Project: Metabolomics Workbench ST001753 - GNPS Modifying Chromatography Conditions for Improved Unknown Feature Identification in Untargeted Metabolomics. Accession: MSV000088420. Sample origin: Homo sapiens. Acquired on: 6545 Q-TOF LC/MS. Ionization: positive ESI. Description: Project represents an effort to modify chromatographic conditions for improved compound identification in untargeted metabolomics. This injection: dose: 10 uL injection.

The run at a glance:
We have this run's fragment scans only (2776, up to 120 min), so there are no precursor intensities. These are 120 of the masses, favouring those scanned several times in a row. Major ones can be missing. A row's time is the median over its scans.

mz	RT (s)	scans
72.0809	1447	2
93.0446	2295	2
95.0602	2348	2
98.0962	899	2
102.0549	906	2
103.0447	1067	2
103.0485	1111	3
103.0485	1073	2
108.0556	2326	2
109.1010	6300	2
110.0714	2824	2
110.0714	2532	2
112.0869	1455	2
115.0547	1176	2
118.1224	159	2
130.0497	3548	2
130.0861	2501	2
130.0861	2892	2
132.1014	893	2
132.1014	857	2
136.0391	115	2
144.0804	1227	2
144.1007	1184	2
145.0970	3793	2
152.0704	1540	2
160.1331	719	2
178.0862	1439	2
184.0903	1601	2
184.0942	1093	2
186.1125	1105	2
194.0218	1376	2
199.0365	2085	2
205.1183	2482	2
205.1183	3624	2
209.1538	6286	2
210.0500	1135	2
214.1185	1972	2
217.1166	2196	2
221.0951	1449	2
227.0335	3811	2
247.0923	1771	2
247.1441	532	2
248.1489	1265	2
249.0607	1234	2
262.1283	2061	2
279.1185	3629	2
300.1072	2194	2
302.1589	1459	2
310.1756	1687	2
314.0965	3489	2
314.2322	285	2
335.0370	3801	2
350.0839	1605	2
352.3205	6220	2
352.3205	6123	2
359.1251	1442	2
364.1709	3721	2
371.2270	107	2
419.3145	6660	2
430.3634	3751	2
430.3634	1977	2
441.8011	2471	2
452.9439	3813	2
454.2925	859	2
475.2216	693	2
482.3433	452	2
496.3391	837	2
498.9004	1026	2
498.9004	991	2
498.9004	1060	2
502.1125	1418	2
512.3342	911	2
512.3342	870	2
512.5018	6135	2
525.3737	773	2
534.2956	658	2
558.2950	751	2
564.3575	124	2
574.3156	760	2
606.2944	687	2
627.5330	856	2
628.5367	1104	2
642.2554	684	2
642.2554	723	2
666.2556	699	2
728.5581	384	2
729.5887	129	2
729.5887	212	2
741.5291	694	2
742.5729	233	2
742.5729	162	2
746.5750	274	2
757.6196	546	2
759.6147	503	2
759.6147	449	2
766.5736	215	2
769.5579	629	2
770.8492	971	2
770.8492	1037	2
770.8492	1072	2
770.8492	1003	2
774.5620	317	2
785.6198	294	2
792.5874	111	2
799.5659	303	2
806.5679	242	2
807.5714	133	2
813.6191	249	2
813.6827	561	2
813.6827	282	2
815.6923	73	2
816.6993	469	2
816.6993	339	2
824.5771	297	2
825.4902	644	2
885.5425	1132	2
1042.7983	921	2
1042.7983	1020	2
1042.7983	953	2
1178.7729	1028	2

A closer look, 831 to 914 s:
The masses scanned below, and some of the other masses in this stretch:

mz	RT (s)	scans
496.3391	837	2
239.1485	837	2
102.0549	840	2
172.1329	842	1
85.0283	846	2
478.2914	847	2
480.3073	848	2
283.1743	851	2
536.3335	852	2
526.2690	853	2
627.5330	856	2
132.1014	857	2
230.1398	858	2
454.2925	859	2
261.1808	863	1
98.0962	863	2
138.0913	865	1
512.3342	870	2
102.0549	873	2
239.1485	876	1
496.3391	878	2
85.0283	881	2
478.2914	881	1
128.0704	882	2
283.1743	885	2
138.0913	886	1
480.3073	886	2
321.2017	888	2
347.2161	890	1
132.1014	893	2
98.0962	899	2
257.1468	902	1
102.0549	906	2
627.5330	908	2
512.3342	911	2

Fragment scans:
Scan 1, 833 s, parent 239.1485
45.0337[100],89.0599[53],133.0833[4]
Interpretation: [M+H]+ of C10H22O6; probably pentaethylene glycol, OCCOCCOCCOCCOCCO or a near isomer. Estimated probability 0.80. Class: Organooxygen compounds.
Chance of each structure for C10H22O6 [M+H]+:
- pentaethylene glycol, OCCOCCOCCOCCOCCO, p=0.33
- not listed, p=0.67
Annotated peaks:
- m/z 89.0599 C4H9O2+
- m/z 45.0337 C2H5O+

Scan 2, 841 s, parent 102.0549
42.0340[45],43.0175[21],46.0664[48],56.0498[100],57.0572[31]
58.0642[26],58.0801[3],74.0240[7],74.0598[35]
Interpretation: C4H8NO2+; most likely C4H7NO2 as [M+H]+. No structure assigned. Estimated probability 0.90.
Chance of each structure for C4H7NO2 [M+H]+:
- 3-(dimethylamino)oxiran-2-one, CN(C)C1OC1=O, p=0.10
- 1-methylaziridine-2-carboxylic acid, CN1CC1C(=O)O, p=0.07
- not listed, p=0.83
Annotated peaks:
- m/z 74.0598 C3H8NO+
- m/z 74.0240 C2H4NO2+
- m/z 58.0642 C3H8N+
- m/z 56.0498 C3H6N+
- m/z 43.0175 C2H3O+
- m/z 42.0340 C2H4N+

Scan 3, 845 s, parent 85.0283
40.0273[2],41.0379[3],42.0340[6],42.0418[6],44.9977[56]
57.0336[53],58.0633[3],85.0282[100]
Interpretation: Ion formula C4H5O2+; adduct and structure open. This ion alone may not settle the call. Estimated probability 0.98.
Annotated peaks:
- m/z 85.0282 precursor
- m/z 57.0336 C3H5O+
- m/z 44.9977 CHO2+
- m/z 41.0379 C3H5+

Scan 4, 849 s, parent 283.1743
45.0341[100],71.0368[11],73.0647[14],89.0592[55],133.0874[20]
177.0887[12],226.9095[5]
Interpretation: Tentatively Hexaethylene glycol, OCCOCCOCCOCCOCCOCCO (C12H26O7, [M+H]+). Estimated probability 0.69. Class: Organooxygen compounds.
Chance of each structure for C12H26O7 [M+H]+:
- Hexaethylene glycol, OCCOCCOCCOCCOCCOCCO, p=0.69
- not listed, p=0.31
Annotated peaks:
- m/z 89.0592 C4H9O2+
- m/z 73.0647 C4H9O+
- m/z 45.0341 C2H5O+

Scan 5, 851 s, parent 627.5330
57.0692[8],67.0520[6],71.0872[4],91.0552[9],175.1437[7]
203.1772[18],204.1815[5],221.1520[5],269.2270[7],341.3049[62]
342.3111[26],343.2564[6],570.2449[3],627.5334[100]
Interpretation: Ion formula probably C41H71O4+. A better scan would help confirm this. Estimated probability 0.73.
Annotated peaks:
- m/z 627.5334 precursor
- m/z 341.3049 C21H41O3+
- m/z 269.2270 C20H29+
- m/z 57.0692 C4H9+

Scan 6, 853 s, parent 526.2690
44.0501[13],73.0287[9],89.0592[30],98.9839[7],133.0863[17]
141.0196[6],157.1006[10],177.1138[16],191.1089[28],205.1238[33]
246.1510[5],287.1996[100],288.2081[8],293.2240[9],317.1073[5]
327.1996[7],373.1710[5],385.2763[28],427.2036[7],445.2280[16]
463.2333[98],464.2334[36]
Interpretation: Low-mass fragments fit 157.1006 C12H13+, 133.0863 C6H13O3+, 89.0592 C4H9O2+, 73.0287 C3H5O2+. Commonly read as 133.0863 (polyethylene glycol unit), 89.0592 (polyethylene glycol unit), though other structures fit. No formula scored well. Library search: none.

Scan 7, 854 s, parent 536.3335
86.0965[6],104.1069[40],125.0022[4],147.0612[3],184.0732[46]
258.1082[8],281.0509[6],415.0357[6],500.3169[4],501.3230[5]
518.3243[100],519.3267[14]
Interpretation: C26H51NO8P+; most likely C26H50NO8P as [M+H]+. No structure assigned. Estimated probability 0.80. Class: Glycerophospholipids.
Annotated peaks:
- m/z 518.3243 C26H49NO7P+
- m/z 184.0732 C5H15NO4P+
- m/z 104.1069 C5H14NO+
- m/z 86.0965 C5H12N+

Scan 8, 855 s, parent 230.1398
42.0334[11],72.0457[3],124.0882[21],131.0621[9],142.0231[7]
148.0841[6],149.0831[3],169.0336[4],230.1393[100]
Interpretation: Ion formula C12H16N5+; adduct and structure open. A better scan would help confirm this.

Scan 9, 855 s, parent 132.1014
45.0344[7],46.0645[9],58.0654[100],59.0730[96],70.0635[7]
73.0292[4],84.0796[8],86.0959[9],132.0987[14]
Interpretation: Ion formula C6H14NO2+; adduct and structure open. Estimated probability 1.00. Class: Organonitrogen compounds.
Chance of each structure for C6H13NO2 [M+H]+:
- Beta-alanine betaine, C[N+](C)(C)CCC(=O)[O-], p=0.42
- not listed, p=0.58
Annotated peaks:
- m/z 86.0959 C5H12N+
- m/z 73.0292 C3H5O2+
- m/z 58.0654 C3H8N+
- m/z 46.0645 C2H8N+
- m/z 45.0344 C2H5O+

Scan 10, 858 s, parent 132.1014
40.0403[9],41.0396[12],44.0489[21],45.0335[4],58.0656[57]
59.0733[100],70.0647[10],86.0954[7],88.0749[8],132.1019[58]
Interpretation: Ion formula probably C6H14NO2+. A better scan would help confirm this. Estimated probability 0.86.
Annotated peaks:
- m/z 132.1019 precursor
- m/z 88.0749 C4H10NO+
- m/z 86.0954 C5H12N+
- m/z 70.0647 C4H8N+
- m/z 58.0656 C3H8N+
- m/z 44.0489 C2H6N+

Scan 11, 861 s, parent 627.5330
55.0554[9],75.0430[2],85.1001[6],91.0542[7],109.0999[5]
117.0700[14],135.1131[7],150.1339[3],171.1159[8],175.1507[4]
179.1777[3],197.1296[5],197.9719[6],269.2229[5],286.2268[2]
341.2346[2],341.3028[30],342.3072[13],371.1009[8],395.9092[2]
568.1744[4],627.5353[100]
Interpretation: Ion formula probably C41H71O4+.

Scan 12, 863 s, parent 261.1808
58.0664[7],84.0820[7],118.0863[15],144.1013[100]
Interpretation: Ion formula probably C12H25N2O4+. Estimated probability 0.52.
Annotated peaks:
- m/z 144.1013 C7H14NO2+
- m/z 118.0863 C5H12NO2+

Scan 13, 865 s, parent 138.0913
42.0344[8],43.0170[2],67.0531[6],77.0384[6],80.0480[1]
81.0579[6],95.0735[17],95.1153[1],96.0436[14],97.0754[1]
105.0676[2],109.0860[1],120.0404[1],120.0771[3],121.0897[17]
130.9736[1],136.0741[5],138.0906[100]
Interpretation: C8H12NO+; most likely C8H11NO as [M+H]+. No structure assigned. Estimated probability 0.92.
Annotated peaks:
- m/z 138.0906 precursor
- m/z 96.0436 C5H6NO+
- m/z 77.0384 C6H5+
- m/z 43.0170 C2H3O+
- m/z 42.0344 C2H4N+

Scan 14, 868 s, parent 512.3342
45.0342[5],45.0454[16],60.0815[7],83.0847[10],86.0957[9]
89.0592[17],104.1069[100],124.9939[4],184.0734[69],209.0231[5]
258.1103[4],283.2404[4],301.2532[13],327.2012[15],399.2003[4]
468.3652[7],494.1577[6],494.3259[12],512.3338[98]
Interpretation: A weak lead: LPC 16:0;O, C24H50NO8P, [M+H]+. Estimated probability 0.91.
Annotated peaks:
- m/z 512.3338 precursor
- m/z 301.2532 C21H33O+
- m/z 184.0734 C5H15NO4P+
- m/z 104.1069 C5H14NO+
- m/z 89.0592 C4H9O2+
- m/z 86.0957 C5H12N+
- m/z 83.0847 C6H11+
- m/z 60.0815 C3H10N+
- m/z 45.0342 C2H5O+

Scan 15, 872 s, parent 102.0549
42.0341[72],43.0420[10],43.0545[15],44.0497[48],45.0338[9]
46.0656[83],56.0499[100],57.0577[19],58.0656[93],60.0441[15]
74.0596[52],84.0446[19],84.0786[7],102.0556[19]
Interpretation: C4H8NO2+; most likely C4H7NO2 as [M+H]+. No structure assigned. Estimated probability 0.93.
Chance of each structure for C4H7NO2 [M+H]+:
- 3-(dimethylamino)oxiran-2-one, CN(C)C1OC1=O, p=0.10
- 1-methylaziridine-2-carboxylic acid, CN1CC1C(=O)O, p=0.07
- not listed, p=0.83
Annotated peaks:
- m/z 102.0556 precursor
- m/z 84.0446 C4H6NO+
- m/z 74.0596 C3H8NO+
- m/z 60.0441 C2H6NO+
- m/z 58.0656 C3H8N+
- m/z 56.0499 C3H6N+
- m/z 46.0656 C2H8N+
- m/z 45.0338 C2H5O+
- m/z 44.0497 C2H6N+
- m/z 43.0545 C3H7+
- m/z 42.0341 C2H4N+

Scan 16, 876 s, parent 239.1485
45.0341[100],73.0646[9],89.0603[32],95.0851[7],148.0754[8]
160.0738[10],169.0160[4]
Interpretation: C10H23O6+; most likely C10H22O6 as [M+H]+. No structure assigned. Estimated probability 0.91. Class: Organooxygen compounds.
Annotated peaks:
- m/z 95.0851 C7H11+
- m/z 89.0603 C4H9O2+
- m/z 73.0646 C4H9O+
- m/z 45.0341 C2H5O+

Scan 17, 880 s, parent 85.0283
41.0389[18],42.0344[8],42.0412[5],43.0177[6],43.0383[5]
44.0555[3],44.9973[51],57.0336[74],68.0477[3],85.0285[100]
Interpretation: Ion formula probably C4H5O2+. May be an in-source fragment. Estimated probability 0.87.
Annotated peaks:
- m/z 85.0285 precursor
- m/z 57.0336 C3H5O+
- m/z 44.9973 CHO2+
- m/z 43.0177 C2H3O+
- m/z 41.0389 C3H5+

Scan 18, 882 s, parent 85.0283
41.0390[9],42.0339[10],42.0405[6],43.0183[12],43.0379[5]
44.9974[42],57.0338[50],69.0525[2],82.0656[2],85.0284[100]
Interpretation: Ion formula probably C4H5O2+. May be an in-source fragment. Estimated probability 0.87.
Annotated peaks:
- m/z 85.0284 precursor
- m/z 57.0338 C3H5O+
- m/z 44.9974 CHO2+
- m/z 43.0183 C2H3O+
- m/z 41.0390 C3H5+

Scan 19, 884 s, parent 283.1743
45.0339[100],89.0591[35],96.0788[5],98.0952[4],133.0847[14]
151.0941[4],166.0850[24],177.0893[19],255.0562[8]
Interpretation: Ion formula probably C12H27O7+. This ion alone may not settle the call. Estimated probability 0.82.
Annotated peaks:
- m/z 89.0591 C4H9O2+
- m/z 45.0339 C2H5O+

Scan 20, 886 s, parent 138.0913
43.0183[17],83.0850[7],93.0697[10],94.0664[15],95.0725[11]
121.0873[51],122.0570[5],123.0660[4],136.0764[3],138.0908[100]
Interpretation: Ion formula C8H12NO+; adduct and structure open. A better scan would help confirm this.

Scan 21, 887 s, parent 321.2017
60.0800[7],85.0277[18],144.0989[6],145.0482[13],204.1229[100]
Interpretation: Ion formula probably C14H29N2O6+. Estimated probability 0.67.
Annotated peaks:
- m/z 204.1229 C9H18NO4+
- m/z 85.0277 C4H5O2+
- m/z 60.0800 C3H10N+

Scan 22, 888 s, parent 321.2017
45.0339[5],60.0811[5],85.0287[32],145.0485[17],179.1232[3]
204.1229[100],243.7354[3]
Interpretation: Ion formula probably C14H29N2O6+. Estimated probability 0.67.
Annotated peaks:
- m/z 204.1229 C9H18NO4+
- m/z 145.0485 C6H9O4+
- m/z 85.0287 C4H5O2+
- m/z 60.0811 C3H10N+
- m/z 45.0339 C2H5O+

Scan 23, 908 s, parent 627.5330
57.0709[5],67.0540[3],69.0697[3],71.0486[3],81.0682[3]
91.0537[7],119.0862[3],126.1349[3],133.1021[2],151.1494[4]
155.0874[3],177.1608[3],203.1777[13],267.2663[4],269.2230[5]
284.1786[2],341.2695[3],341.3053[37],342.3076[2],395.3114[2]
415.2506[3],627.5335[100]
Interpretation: Low-mass fragments fit 91.0537 C7H7+, 69.0697 C5H9+, 67.0540 C5H7+. Commonly read as 91.0537 (benzyl or tropylium), though other structures fit. No formula scored well. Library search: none.

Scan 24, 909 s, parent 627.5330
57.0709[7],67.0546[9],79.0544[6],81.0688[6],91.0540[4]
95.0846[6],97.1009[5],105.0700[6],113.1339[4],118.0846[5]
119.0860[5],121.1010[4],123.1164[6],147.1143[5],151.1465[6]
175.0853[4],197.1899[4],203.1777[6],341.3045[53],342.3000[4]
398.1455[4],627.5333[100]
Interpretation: Low-mass fragments fit 123.1164 C9H15+, 121.1010 C9H13+, 105.0700 C8H9+, 97.1009 C7H13+, 91.0540 C7H7+, 79.0544 C6H7+, 67.0546 C5H7+. No formula scored well. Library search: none.

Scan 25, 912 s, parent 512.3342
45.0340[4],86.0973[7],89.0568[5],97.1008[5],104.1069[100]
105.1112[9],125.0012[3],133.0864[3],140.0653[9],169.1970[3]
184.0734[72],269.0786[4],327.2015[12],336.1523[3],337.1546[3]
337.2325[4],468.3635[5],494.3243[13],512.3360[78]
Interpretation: A weak lead: LPC 16:0;O, C24H50NO8P, [M+H]+. Estimated probability 0.94.
Annotated peaks:
- m/z 512.3360 precursor
- m/z 494.3243 C24H49NO7P+
- m/z 269.0786 C9H18O7P+
- m/z 184.0734 C5H15NO4P+
- m/z 104.1069 C5H14NO+
- m/z 97.1008 C7H13+
- m/z 86.0973 C5H12N+

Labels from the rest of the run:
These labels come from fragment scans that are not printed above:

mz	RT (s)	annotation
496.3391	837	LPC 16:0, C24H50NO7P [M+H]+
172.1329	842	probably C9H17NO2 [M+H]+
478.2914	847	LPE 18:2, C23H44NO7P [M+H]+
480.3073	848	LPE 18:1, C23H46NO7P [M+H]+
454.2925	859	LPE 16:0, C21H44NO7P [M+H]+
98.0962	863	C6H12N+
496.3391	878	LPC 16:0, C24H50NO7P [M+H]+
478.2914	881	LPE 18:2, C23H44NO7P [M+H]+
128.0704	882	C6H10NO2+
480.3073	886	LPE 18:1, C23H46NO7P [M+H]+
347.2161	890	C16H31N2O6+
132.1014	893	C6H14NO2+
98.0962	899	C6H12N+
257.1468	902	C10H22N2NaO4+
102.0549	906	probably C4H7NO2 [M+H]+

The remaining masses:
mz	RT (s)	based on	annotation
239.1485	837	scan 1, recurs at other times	likely pentaethylene glycol or an isomer, C10H22O6 [M+H]+, usually a lab contaminant (perhaps background, or a peak's tail)
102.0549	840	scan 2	probably C4H7NO2 [M+H]+
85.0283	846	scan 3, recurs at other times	probably C4H5O2+ (perhaps background, or a peak's tail)
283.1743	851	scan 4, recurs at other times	tentatively Hexaethylene glycol, C12H26O7 [M+H]+, usually a lab contaminant (perhaps background, or a peak's tail)
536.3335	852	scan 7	probably C26H50NO8P [M+H]+
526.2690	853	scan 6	not assigned
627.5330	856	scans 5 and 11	tentatively C41H71O4+
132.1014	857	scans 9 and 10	C6H14NO2+
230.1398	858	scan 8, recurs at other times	probably C12H16N5+ (perhaps background, or a peak's tail)
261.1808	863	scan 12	tentatively C12H25N2O4+
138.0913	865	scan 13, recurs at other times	probably C8H11NO [M+H]+ (perhaps background, or a peak's tail)
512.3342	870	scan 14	tentatively LPC 16:0;O, C24H50NO8P [M+H]+
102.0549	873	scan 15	probably C4H7NO2 [M+H]+
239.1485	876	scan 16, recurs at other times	probably C10H22O6 [M+H]+ (perhaps background, or a peak's tail)
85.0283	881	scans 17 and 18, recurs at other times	tentatively C4H5O2+ (perhaps background, or a peak's tail)
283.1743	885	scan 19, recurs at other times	tentatively C12H27O7+ (perhaps background, or a peak's tail)
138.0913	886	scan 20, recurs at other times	probably C8H12NO+ (perhaps background, or a peak's tail)
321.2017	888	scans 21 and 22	tentatively C14H29N2O6+
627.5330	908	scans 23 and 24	not assigned
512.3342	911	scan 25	tentatively LPC 16:0;O, C24H50NO8P [M+H]+